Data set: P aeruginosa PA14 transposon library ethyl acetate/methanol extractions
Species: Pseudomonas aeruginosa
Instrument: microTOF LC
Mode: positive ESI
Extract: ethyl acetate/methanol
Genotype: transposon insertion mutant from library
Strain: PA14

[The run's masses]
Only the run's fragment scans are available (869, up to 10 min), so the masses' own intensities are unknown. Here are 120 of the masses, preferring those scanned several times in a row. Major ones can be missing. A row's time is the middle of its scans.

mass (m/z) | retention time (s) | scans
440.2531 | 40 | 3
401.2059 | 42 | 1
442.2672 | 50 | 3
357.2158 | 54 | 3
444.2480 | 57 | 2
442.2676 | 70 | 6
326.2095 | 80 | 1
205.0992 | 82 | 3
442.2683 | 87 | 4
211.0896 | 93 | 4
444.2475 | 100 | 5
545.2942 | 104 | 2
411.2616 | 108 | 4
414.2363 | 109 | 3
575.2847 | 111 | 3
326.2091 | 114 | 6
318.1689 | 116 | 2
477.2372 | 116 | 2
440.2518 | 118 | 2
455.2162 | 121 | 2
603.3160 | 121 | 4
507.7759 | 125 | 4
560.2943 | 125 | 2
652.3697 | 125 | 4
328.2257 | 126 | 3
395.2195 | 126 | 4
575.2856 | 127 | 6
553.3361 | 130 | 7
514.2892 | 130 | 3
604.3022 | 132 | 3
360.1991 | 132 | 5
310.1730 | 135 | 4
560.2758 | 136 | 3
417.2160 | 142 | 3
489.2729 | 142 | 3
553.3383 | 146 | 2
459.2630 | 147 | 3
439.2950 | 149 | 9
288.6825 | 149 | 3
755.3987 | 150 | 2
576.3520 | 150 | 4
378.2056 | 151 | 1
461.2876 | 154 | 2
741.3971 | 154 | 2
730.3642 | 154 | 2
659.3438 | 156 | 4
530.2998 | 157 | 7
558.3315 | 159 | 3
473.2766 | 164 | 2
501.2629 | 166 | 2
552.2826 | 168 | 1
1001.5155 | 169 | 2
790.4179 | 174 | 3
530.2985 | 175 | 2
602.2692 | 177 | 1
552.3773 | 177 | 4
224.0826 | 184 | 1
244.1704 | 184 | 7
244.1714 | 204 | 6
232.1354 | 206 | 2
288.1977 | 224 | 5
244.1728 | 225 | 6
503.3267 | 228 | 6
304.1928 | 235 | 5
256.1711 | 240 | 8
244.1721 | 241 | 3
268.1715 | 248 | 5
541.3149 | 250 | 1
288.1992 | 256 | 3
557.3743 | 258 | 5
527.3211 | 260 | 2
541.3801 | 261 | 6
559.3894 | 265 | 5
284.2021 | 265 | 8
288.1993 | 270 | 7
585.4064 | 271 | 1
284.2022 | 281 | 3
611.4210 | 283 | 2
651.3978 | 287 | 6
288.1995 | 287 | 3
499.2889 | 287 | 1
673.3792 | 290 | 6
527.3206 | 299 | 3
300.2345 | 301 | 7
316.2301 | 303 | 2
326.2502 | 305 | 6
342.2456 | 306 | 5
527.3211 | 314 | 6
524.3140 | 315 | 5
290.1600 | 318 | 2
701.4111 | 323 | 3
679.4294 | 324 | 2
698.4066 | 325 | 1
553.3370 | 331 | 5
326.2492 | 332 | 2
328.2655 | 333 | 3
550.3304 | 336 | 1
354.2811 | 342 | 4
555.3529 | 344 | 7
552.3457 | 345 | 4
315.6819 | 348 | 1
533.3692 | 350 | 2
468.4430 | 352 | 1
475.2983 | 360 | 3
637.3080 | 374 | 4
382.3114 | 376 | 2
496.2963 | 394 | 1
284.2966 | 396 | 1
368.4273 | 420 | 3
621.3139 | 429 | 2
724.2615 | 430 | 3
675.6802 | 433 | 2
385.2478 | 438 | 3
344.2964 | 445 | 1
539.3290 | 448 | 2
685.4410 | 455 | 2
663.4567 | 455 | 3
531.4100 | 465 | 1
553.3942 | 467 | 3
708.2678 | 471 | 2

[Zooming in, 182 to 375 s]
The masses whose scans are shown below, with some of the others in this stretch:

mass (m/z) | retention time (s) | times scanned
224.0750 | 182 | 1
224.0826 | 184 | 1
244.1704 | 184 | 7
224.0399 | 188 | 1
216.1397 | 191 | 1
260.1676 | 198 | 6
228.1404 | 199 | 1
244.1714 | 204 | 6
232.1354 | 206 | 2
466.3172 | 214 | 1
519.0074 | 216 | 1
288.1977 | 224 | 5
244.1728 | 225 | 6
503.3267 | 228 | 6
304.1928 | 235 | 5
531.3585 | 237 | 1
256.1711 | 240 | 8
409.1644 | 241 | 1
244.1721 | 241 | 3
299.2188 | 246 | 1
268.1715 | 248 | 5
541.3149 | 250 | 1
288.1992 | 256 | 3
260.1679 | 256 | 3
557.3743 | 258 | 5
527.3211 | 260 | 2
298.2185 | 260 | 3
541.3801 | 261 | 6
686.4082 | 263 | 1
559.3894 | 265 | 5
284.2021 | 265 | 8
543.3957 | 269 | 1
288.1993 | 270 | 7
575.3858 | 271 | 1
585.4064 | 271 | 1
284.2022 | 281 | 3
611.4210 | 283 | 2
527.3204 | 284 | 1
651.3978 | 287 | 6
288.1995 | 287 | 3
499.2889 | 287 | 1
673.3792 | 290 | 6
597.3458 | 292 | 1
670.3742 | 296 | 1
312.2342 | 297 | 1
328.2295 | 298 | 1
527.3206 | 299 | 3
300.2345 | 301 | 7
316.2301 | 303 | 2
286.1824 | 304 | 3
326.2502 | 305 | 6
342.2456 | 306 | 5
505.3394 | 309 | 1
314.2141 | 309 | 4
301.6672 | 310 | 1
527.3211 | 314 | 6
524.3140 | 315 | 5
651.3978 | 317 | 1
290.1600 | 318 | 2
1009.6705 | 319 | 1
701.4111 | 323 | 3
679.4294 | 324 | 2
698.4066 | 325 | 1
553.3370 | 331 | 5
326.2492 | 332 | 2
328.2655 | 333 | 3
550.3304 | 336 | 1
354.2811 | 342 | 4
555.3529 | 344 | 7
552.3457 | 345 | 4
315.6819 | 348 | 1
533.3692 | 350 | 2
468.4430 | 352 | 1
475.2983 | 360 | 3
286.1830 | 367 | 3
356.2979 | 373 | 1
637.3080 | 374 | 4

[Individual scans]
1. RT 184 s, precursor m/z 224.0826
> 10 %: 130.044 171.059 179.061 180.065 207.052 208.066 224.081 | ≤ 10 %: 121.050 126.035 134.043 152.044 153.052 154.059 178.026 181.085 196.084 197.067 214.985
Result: Ion formula probably C13H10N3O+. A better scan would help confirm this. Some main peaks are unassigned, so the spectrum may be mixed.

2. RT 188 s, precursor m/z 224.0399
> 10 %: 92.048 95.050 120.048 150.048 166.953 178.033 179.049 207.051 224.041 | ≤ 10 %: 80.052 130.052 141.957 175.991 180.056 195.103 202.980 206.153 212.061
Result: Tentatively Dihydroaeruginoic acid, O=C(O)C1CSC(c2ccccc2O)=N1 (C10H9NO3S, [M+H]+).

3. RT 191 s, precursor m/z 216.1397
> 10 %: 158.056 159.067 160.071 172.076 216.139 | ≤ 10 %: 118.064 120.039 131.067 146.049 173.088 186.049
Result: Tentatively 4-pentyl-1H-quinolin-2-one, CCCCCc1cc(=O)[nH]c2ccccc12 or a related isomer (C14H17NO, [M+H]+). A better scan would help confirm this. (p = 0.50).
Assigned peaks:
- 118.064 C8H8N+ (loss of C6H10O)
- 172.076 C11H10NO+ (loss of C3H8)
- 216.139 C14H18NO+ (precursor)

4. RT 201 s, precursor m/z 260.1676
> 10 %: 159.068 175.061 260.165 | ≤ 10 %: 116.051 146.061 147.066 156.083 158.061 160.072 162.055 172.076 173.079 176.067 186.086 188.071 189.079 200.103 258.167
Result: Reads as calcium adduct ion (CaC15H26N+). (p = 0.70)

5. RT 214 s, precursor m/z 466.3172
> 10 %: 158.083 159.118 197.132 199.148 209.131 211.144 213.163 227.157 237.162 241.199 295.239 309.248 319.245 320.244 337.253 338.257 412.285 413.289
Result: Tentatively glycocholic acid, CC(CCC(=O)NCC(=O)O)C1CCC2C3C(O)CC4CC(O)CCC4(C)C3CC(O)C12C (C26H43NO6, [M+H]+). (p = 0.53). Likely class: Steroids and steroid derivatives.
Assigned peaks:
- 159.118 C12H15+
- 197.132 C15H17+
- 199.148 C15H19+
- 209.131 C16H17+
- 213.163 C16H21+
- 237.162 C18H21+
- 320.244 C16H34NO5+
- 337.253 C24H33O+
- 412.285 C26H38NO3+ (loss of 3 H2O)
Structure candidates for C26H43NO6 [M+H]+, most likely first:
- glycocholic acid, CC(CCC(=O)NCC(=O)O)C1CCC2C3C(O)CC4CC(O)CCC4(C)C3CC(O)C12C 0.53
- CC(CCC(=O)NCC(=O)O)C1CCC2C3(O)CCC4CC(O)CCC4(C)C3CC(O)C12C 0.06
- something else 0.41

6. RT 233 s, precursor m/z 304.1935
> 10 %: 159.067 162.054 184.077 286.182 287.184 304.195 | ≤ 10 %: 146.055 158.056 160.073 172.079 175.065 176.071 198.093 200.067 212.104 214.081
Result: Ion formula probably C18H26NO3+. (p = 0.61).
Assigned peaks:
- 162.054 C9H8NO2+
- 176.071 C10H10NO2+
- 286.182 C18H24NO2+ (loss of H2O)

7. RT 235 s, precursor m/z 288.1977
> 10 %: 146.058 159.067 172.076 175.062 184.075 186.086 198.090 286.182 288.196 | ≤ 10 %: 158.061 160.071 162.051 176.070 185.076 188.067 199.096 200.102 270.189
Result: Ion formula C18H26NO2+; adduct and structure open.

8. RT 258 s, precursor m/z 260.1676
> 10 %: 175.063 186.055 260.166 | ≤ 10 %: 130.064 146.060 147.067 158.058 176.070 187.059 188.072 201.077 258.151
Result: Tentatively 2-heptyl-3-hydroxy-4(1H)-Quinolone, CCCCCCCc1nc2ccccc2c(O)c1O (C16H21NO2, [M+H]+). (p = 0.53).
Assigned peaks:
- 130.064 C9H8N+
- 146.060 C9H8NO+
- 176.070 C10H10NO2+ (loss of C6H12)
- 188.072 C11H10NO2+ (loss of C5H12)
- 260.166 C16H22NO2+ (precursor)
Structure candidates for C16H21NO2 [M+H]+, most likely first:
- 2-heptyl-3-hydroxy-4(1H)-Quinolone, CCCCCCCc1nc2ccccc2c(O)c1O 0.53
- something else 0.47

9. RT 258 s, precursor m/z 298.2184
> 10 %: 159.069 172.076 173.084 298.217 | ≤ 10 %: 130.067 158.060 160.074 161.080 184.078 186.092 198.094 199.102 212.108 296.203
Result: Tentatively CCCCCCCCC=CCc1cc(=O)c2ccccc2[nH]1 or a related isomer (C20H27NO, [M+H]+). (p = 0.62). Likely class: Quinolines and derivatives. A better scan would help confirm this.
Assigned peaks:
- 130.067 C9H8N+
- 158.060 C10H8NO+
- 172.076 C11H10NO+
- 184.078 C12H10NO+
- 186.092 C12H12NO+
- 212.108 C14H14NO+ (loss of C6H14)
- 298.217 C20H28NO+ (precursor)
Structure candidates for C20H27NO [M+H]+, most likely first:
- CCCCCCCCC=CCc1cc(=O)c2ccccc2[nH]1 0.47
- 2-[(E)-dec-1-enyl]-1-methylquinolin-4-one, CCCCCCCCC=Cc1cc(=O)c2ccccc2n1C 0.05
- 2-octyl-1-prop-1-enylquinolin-4-one, CC=Cn1c(CCCCCCCC)cc(=O)c2ccccc21 0.04
- something else 0.44

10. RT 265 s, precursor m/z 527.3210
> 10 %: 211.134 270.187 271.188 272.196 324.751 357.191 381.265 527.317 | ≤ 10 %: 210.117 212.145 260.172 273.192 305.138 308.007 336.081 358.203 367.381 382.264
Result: Ion formula probably C26H48NaO9+. Some main peaks are unassigned, so the spectrum may be mixed.

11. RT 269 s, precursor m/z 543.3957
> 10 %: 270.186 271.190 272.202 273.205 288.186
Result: Ion formula probably C36H51N2O2+. (p = 0.82).
Assigned peaks:
- 270.186 C18H24NO+
- 272.202 C18H26NO+

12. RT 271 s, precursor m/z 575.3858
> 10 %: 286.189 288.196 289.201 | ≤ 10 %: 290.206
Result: Ion C36H51N2O4+, likely [2M+H]+ of C18H25NO2; structure open. Another ion of the same compound would help confirm this. (p = 0.78).
Assigned peaks:
- 288.196 C18H26NO2+

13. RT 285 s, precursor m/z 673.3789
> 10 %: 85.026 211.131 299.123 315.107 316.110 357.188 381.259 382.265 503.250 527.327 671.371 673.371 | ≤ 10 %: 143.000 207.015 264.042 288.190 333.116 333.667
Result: Ion C32H58NaO13+, likely [M+Na]+ of C32H58O13; structure open. A better scan would help confirm this. (p = 0.79).
Assigned peaks:
- 85.026 C2H6NaO2+
- 207.015 C6H7O8+
- 527.327 C28H47O9+
- 673.371 C32H58NaO13+ (precursor)
Structure candidates for C32H58O13 [M+Na]+, most likely first:
- Rha-Rha-C10-C10, CCCCCCCC(CC(=O)O)OC(=O)CC(CCCCCCC)OC1OC(C)C(O)C(O)C1OC1OC(C)C(O)C(O)C1O 0.47
- CCCCCCCC(CC(=O)O)OC(=O)CC(CCCCCCC)OC1OC(C)C(O)C(OC2OC(C)C(O)C(O)C2O)C1O 0.04
- CCCCCCCC(CC(=O)O)OC(=O)CC(CCCCCCC)OC1(OC2OC(C)C(O)C(O)C2O)COC(C)C(O)C1O 0.04
- CCCCCC(C)C(CC(=O)O)OC(=O)CC(OC1OC(C)C(O)C(O)C1OC1OC(C)C(O)C(O)C1O)C(C)CCCCC 0.03
- something else 0.42

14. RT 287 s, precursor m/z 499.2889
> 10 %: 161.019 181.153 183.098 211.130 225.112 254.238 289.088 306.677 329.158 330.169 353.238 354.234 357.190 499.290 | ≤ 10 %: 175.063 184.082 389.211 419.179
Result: Tentatively CCCCCCCC(CC(=O)O)OC(=O)CC(CCCCC)OC1OC(C)C(O)C(O)C1O or a related isomer (C24H44O9, [M+Na]+). (p = 0.52). Likely class: Fatty Acyls. A better scan would help confirm this.
Assigned peaks:
- 183.098 C8H16NaO3+
- 211.130 C10H20NaO3+
- 389.211 C17H34NaO8+
- 499.290 C24H44NaO9+ (precursor)
Structure candidates for C24H44O9 [M+Na]+, most likely first:
- CCCCCCCC(CC(=O)O)OC(=O)CC(CCCCC)OC1OC(C)C(O)C(O)C1O 0.13
- CCCCCCCC(CC(=O)OC(CCCCC)CC(=O)O)OC1OC(C)C(O)C(O)C1O (in silico) 0.04
- something else 0.83

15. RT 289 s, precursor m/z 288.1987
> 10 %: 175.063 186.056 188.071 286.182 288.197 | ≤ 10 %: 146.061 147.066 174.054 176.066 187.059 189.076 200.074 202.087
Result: Reads as calcium adduct ion (CaC17H30N+). (p = 0.56)

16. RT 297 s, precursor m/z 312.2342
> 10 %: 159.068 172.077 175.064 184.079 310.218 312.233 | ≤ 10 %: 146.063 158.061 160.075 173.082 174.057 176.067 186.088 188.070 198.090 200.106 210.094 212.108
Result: Ion formula probably C21H30NO+. A better scan would help confirm this. (p = 0.76).
Assigned peaks:
- 158.061 C10H8NO+
- 160.075 C10H10NO+
- 172.077 C11H10NO+
- 198.090 C13H12NO+
- 200.106 C13H14NO+
- 212.108 C14H14NO+
- 312.233 C21H30NO+ (precursor)
Structure candidates for C21H29NO [M+H]+, most likely first:
- 1-methyl-2-[(Z)-undec-5-enyl]quinolin-4-one, CCCCCC=CCCCCc1cc(=O)c2ccccc2n1C 0.06
- 2-(3'-(2'-hexylcyclopropyl)propyl)-4-hydroxyquinoline, CCCCCCC1CC1CCCc1cc(=O)c2ccccc2[nH]1 0.04
- something else 0.90

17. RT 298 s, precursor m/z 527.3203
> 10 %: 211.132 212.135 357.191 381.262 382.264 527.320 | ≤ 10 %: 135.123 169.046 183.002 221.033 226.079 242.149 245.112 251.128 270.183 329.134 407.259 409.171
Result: Tentatively Rha-C10-C10, CCCCCCCC(CC(=O)O)OC(=O)CC(CCCCCCC)OC1OC(C)C(O)C(O)C1O or a related isomer (C26H48O9, [M+Na]+). (p = 0.68). Likely class: Fatty Acyls.
Assigned peaks:
- 169.046 C6H10NaO4+
- 381.262 C20H38NaO5+
- 527.320 C26H48NaO9+ (precursor)

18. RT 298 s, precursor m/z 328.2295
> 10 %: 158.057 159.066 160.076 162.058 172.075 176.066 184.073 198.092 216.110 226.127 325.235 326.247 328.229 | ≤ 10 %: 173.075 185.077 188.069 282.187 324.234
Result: Ion C21H30NO2+, likely [M+H]+ of C21H29NO2; structure open.

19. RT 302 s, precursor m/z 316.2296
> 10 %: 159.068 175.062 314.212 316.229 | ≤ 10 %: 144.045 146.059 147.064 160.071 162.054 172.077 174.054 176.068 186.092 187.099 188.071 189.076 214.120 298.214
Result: Ion C20H30NO2+, likely [M+H]+ of C20H29NO2; structure open. (p = 0.71).
Assigned peaks:
- 144.045 C9H6NO+
- 146.059 C9H8NO+
- 162.054 C9H8NO2+
- 172.077 C11H10NO+
- 174.054 C10H8NO2+
- 186.092 C12H12NO+
- 188.071 C11H10NO2+
- 298.214 C20H28NO+ (loss of H2O)
- 316.229 C20H30NO2+ (precursor)

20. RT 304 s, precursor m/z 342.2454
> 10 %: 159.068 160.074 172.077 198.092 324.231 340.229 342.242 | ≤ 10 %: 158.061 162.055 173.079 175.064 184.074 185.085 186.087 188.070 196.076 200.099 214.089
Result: Ion formula probably C22H32NO2+. A better scan would help confirm this. (p = 0.57).
Assigned peaks:
- 158.061 C10H8NO+
- 162.055 C9H8NO2+
- 172.077 C11H10NO+
- 188.070 C11H10NO2+
- 198.092 C13H12NO+
- 324.231 C22H30NO+ (loss of H2O)
- 342.242 C22H32NO2+ (precursor)

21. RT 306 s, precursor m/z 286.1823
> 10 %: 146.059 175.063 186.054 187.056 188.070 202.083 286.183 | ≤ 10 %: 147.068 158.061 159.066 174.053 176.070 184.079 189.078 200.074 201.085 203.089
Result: Reads as calcium adduct ion (CaC15H29NNa+). (p = 0.79)

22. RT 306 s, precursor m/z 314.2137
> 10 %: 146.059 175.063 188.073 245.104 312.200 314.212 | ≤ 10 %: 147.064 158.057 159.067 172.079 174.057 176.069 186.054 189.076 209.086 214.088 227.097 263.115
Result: Ion C20H28NO2+, likely [M+H]+ of C20H27NO2; structure open. (p = 0.90). Likely class: Quinolines and derivatives.
Assigned peaks:
- 146.059 C9H8NO+
- 174.057 C10H8NO2+
- 186.054 C11H8NO2+
- 188.073 C11H10NO2+
- 214.088 C13H12NO2+
- 314.212 C20H28NO2+ (precursor)
Structure candidates for C20H27NO2 [M+H]+, most likely first:
- 1-hydroxy-2-[(Z)-undec-4-enyl]quinolin-4-one, CCCCCCC=CCCCc1cc(=O)c2ccccc2n1O 0.13
- CCCCCCC=CCCCc1[nH]c2ccccc2c(=O)c1O (in silico) 0.03
- something else 0.84

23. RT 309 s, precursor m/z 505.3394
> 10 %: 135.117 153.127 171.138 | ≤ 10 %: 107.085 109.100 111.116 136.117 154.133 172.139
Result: Likely Rha-C10-C10, CCCCCCCC(CC(=O)O)OC(=O)CC(CCCCCCC)OC1OC(C)C(O)C(O)C1O or a close isomer (C26H48O9, [M+H]+). (p = 0.80). Likely class: Fatty Acyls.
Assigned peaks:
- 107.085 C8H11+
- 109.100 C8H13+
- 111.116 C8H15+
- 135.117 C10H15+
- 153.127 C10H17O+
- 171.138 C10H19O2+

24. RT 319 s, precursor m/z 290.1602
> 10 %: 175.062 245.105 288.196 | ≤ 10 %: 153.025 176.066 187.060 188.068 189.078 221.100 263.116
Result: Reads as calcium adduct ion (CaC13H29NOCl+). (p = 0.60)

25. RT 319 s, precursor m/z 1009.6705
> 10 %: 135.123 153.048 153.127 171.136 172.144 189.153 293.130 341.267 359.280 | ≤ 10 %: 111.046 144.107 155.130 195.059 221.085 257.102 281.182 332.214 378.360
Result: Ion formula probably C52H97O18+. (p = 0.71).
Assigned peaks:
- 111.046 C6H7O2+
- 153.127 C10H17O+
- 171.136 C10H19O2+
- 257.102 C12H17O6+
- 293.130 C23H17+
- 341.267 C20H37O4+
- 359.280 C20H39O5+

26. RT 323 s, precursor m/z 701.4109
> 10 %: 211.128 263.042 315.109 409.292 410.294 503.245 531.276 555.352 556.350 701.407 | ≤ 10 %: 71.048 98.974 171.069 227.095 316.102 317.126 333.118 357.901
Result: Ion C34H62NaO13+, likely [M+Na]+ of C34H62O13; structure open. (p = 0.92). Likely class: Fatty Acyls.
Assigned peaks:
- 71.048 C4H7O+
- 211.128 C10H20NaO3+
- 263.042 C9H11O9+
- 315.109 C14H19O8+
- 317.126 C14H21O8+
- 701.407 C34H62NaO13+ (precursor)

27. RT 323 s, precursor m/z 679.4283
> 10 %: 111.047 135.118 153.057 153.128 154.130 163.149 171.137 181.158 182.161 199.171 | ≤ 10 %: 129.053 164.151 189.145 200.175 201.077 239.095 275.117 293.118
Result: Elutes with scan 26, and the two masses fit one molecule, C34H62O13, as [M+Na]+ there and [M+H]+ here. Tentatively CCCCCCCCCC(CC(=O)OC(CCCCCCC)CC(=O)O)OC1OC(C)C(O)C(O)C1OC1OC(C)C(O)C(O)C1O or a related isomer (C34H62O13, [M+H]+). (p = 0.52). Likely class: Fatty Acyls.
Assigned peaks:
- 129.053 C6H9O3+
- 135.118 C10H15+
- 153.128 C10H17O+
- 163.149 C12H19+
- 171.137 C10H19O2+
- 181.158 C12H21O+
- 199.171 C12H23O2+
- 201.077 C9H13O5+
- 293.118 C19H17O3+
Structure candidates for C34H62O13 [M+H]+, most likely first:
- CCCCCCCCCC(CC(=O)OC(CCCCCCC)CC(=O)O)OC1OC(C)C(O)C(O)C1OC1OC(C)C(O)C(O)C1O 0.18
- CCCCCCCCCC(CC(=O)O)OC(=O)CC(CCCCCCC)OC1OC(C)C(O)C(O)C1OC1OC(C)C(O)C(O)C1O 0.14
- something else 0.68

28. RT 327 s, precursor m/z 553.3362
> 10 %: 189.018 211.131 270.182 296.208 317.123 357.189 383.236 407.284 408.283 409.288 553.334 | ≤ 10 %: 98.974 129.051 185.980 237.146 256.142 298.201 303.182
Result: Ion C28H50NaO9+, likely [M+Na]+ of C28H50O9; structure open. (p = 0.90). Likely class: Fatty Acyls. A better scan would help confirm this.
Assigned peaks:
- 129.051 C4H10NaO3+
- 303.182 C15H27O6+
- 407.284 C24H39O5+
- 553.334 C28H50NaO9+ (precursor)
Structure candidates for C28H50O9 [M+Na]+, most likely first:
- CCCCCCC=CCC(CC(=O)OC(CCCCCCC)CC(=O)O)OC1OC(C)C(O)C(O)C1O 0.11
- CCCCCCCC=CC(CC(=O)O)OC(=O)CC(CCCCCCC)OC1OC(C)C(O)C(O)C1O (in silico) 0.10
- something else 0.79

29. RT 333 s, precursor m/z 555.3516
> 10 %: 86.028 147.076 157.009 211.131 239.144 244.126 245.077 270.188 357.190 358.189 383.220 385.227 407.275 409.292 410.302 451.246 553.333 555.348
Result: Tentatively CCCCCCCCCC(CC(=O)O)OC(=O)CC(CCCCCCC)OC1OC(C)C(O)C(O)C1O or a related isomer (C28H52O9, [M+Na]+). (p = 0.52). Likely class: Fatty Acyls. A better scan would help confirm this.
Assigned peaks:
- 239.144 C17H19O+
- 407.275 C22H40NaO5+
- 409.292 C22H42NaO5+
- 555.348 C28H52NaO9+ (precursor)
Structure candidates for C28H52O9 [M+Na]+, most likely first:
- CCCCCCCCCC(CC(=O)O)OC(=O)CC(CCCCCCC)OC1OC(C)C(O)C(O)C1O 0.36
- CCCCCCCCCC(CC(=O)OC(CCCCCCC)CC(=O)O)OC1OC(C)C(O)C(O)C1O 0.09
- something else 0.55

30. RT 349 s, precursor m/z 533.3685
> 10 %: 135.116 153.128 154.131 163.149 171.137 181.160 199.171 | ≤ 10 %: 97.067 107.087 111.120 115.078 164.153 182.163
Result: Tentatively CCCCCCCCCC(CC(=O)OC(CCCCCCC)CC(=O)O)OC1OC(C)C(O)C(O)C1O or a related isomer (C28H52O9, [M+H]+). (p = 0.52). Likely class: Fatty Acyls.
Assigned peaks:
- 107.087 C8H11+
- 135.116 C10H15+
- 153.128 C10H17O+
- 163.149 C12H19+
- 171.137 C10H19O2+
- 181.160 C12H21O+
- 199.171 C12H23O2+
Structure candidates for C28H52O9 [M+H]+, most likely first:
- CCCCCCCCCC(CC(=O)OC(CCCCCCC)CC(=O)O)OC1OC(C)C(O)C(O)C1O 0.26
- CCCCCCCCCC(CC(=O)O)OC(=O)CC(CCCCCCC)OC1OC(C)C(O)C(O)C1O 0.18
- something else 0.56

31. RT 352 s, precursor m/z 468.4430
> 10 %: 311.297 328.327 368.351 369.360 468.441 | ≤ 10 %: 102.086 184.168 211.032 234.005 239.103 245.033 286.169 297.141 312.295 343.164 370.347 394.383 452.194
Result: Tentatively CCCCCCCCCCCCCCCCCC(=O)OCCN1C(C)(C)CC(O)CC1(C)C or a related isomer (C29H57NO3, [M+H]+). (p = 0.52). Likely class: Fatty Acyls.
Assigned peaks:
- 184.168 C11H22NO+
- 311.297 C20H39O2+
- 368.351 C23H46NO2+
- 370.347 C26H44N+
- 468.441 C29H58NO3+ (precursor)
Structure candidates for C29H57NO3 [M+H]+, most likely first:
- CCCCCCCCCCCCCCCCCC(=O)OCCN1C(C)(C)CC(O)CC1(C)C 0.35
- something else 0.65

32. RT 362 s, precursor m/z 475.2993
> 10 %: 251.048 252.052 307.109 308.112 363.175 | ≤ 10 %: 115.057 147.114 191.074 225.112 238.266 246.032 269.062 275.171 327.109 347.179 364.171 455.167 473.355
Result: Ion C28H44O4P+, likely [M+H]+ of C28H43O4P; structure open. (p = 0.87). Likely class: Organic phosphoric acids and derivatives.
Assigned peaks:
- 307.109 C16H20O4P+
- 347.179 C20H28O3P+
- 363.175 C20H28O4P+

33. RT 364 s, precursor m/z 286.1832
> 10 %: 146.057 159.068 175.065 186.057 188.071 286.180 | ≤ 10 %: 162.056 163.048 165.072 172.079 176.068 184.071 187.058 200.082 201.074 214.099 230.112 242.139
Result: Ion C18H24NO2+, likely [M+H]+ of C18H23NO2; structure open. (p = 0.82). Likely class: Quinolines and derivatives. A better scan would help confirm this.
Assigned peaks:
- 162.056 C9H8NO2+
- 186.057 C11H8NO2+
- 188.071 C11H10NO2+ (loss of C7H14)
- 286.180 C18H24NO2+ (precursor)
Structure candidates for C18H23NO2 [M+H]+, most likely first:
- 1-hydroxy-2-(non-1-en-1-yl)quinolin-4-one, CCCCCCCC=Cc1cc(=O)c2ccccc2n1O 0.20
- CCCCCCCC=Cc1[nH]c2ccccc2c(=O)c1O (in silico) 0.07
- something else 0.73

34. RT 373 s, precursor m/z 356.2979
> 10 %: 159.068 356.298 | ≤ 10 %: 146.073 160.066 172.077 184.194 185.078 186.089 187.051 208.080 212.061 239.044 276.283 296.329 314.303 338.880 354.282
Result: Ion formula probably C24H38NO+. A better scan would help confirm this.

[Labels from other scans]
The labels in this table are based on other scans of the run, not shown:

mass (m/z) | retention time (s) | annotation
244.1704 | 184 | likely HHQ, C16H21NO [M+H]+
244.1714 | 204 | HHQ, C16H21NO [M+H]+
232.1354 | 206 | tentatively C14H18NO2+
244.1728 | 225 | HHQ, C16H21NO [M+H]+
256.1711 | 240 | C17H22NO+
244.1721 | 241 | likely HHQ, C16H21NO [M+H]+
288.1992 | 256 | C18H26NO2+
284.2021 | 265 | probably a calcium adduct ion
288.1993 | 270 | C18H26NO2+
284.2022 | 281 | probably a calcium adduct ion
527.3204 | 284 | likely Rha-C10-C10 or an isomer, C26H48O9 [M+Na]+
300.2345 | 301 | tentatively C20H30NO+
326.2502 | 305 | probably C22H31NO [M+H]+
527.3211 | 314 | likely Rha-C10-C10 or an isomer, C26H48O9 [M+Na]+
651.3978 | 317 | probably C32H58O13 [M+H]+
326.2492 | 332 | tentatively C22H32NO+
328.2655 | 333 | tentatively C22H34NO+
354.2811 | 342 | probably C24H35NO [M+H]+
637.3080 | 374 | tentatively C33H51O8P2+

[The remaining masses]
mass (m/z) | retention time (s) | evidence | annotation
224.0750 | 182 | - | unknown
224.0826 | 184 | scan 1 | tentatively C13H10N3O+ (the spectrum may be mixed)
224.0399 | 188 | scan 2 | tentatively Dihydroaeruginoic acid, C10H9NO3S [M+H]+
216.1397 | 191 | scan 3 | tentatively 4-pentyl-1H-quinolin-2-one or an isomer, C14H17NO [M+H]+
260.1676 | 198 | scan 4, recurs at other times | probably a calcium adduct ion (perhaps background, or a peak's tail)
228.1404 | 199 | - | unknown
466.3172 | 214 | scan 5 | tentatively glycocholic acid, C26H43NO6 [M+H]+
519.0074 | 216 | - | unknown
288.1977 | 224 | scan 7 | probably C18H26NO2+
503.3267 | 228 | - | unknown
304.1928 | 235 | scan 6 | tentatively C18H26NO3+
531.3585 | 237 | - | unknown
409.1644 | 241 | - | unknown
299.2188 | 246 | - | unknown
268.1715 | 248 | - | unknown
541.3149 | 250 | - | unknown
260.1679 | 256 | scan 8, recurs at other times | tentatively 2-heptyl-3-hydroxy-4(1H)-Quinolone, C16H21NO2 [M+H]+ (perhaps background, or a peak's tail)
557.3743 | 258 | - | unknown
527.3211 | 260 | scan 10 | tentatively C26H48NaO9+ (the spectrum may be mixed)
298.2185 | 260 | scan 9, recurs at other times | tentatively CCCCCCCCC=CCc1cc(=O)c2ccccc2[nH]1 or an isomer, C20H27NO [M+H]+ (perhaps background, or a peak's tail)
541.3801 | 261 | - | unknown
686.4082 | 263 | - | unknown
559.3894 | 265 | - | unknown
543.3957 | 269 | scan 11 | tentatively C36H51N2O2+
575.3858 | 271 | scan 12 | probably C18H25NO2 [2M+H]+
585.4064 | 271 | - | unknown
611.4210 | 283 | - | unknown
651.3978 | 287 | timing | probably [M+H]+ of the molecule that gives 673.3792 (C32H58O13)
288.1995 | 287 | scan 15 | probably a calcium adduct ion
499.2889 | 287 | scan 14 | tentatively CCCCCCCC(CC(=O)O)OC(=O)CC(CCCCC)OC1OC(C)C(O)C(O)C1O or an isomer, C24H44O9 [M+Na]+
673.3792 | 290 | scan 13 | probably C32H58O13 [M+Na]+
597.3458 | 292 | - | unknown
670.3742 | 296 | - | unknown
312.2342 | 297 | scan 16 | tentatively C21H30NO+
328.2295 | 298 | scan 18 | probably C21H29NO2 [M+H]+
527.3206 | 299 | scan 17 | tentatively Rha-C10-C10 or an isomer, C26H48O9 [M+Na]+
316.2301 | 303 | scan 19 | probably C20H29NO2 [M+H]+
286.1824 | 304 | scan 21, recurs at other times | probably a calcium adduct ion (perhaps background, or a peak's tail)
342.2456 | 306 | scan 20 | tentatively C22H32NO2+
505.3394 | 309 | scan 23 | likely Rha-C10-C10 or an isomer, C26H48O9 [M+H]+
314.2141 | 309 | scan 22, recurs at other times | probably C20H27NO2 [M+H]+ (perhaps background, or a peak's tail)
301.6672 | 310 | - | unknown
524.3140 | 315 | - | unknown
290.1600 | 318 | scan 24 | probably a calcium adduct ion
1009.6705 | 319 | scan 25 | tentatively C52H97O18+
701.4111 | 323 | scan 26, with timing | probably [M+Na]+ of the molecule that gives 679.4294 (C34H62O13)
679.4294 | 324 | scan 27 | tentatively CCCCCCCCCC(CC(=O)OC(CCCCCCC)CC(=O)O)OC1OC(C)C(O)C(O)C1OC1OC(C)C(O)C(O)C1O or an isomer, C34H62O13 [M+H]+
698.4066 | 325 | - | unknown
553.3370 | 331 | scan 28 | probably C28H50O9 [M+Na]+
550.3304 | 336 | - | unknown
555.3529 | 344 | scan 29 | tentatively CCCCCCCCCC(CC(=O)O)OC(=O)CC(CCCCCCC)OC1OC(C)C(O)C(O)C1O or an isomer, C28H52O9 [M+Na]+
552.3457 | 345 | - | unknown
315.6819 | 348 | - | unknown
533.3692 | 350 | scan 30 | tentatively CCCCCCCCCC(CC(=O)OC(CCCCCCC)CC(=O)O)OC1OC(C)C(O)C(O)C1O or an isomer, C28H52O9 [M+H]+
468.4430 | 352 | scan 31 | tentatively CCCCCCCCCCCCCCCCCC(=O)OCCN1C(C)(C)CC(O)CC1(C)C or an isomer, C29H57NO3 [M+H]+, usually a lab contaminant
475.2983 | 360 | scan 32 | probably C28H43O4P [M+H]+
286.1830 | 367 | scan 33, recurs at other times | probably C18H23NO2 [M+H]+ (perhaps background, or a peak's tail)
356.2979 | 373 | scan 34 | tentatively C24H38NO+

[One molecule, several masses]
- At 290 s, 2 masses probably come from one molecule, C32H58O13: 673.3792 [M+Na]+ and 651.3978 [M+H]+.
- At 324 s, 2 masses probably come from one molecule, tentatively CCCCCCCCCC(CC(=O)OC(CCCCCCC)CC(=O)O)OC1OC(C)C(O)C(O)C1OC1OC(C)C(O)C(O)C1O or an isomer (C34H62O13): 679.4294 [M+H]+ and 701.4111 [M+Na]+.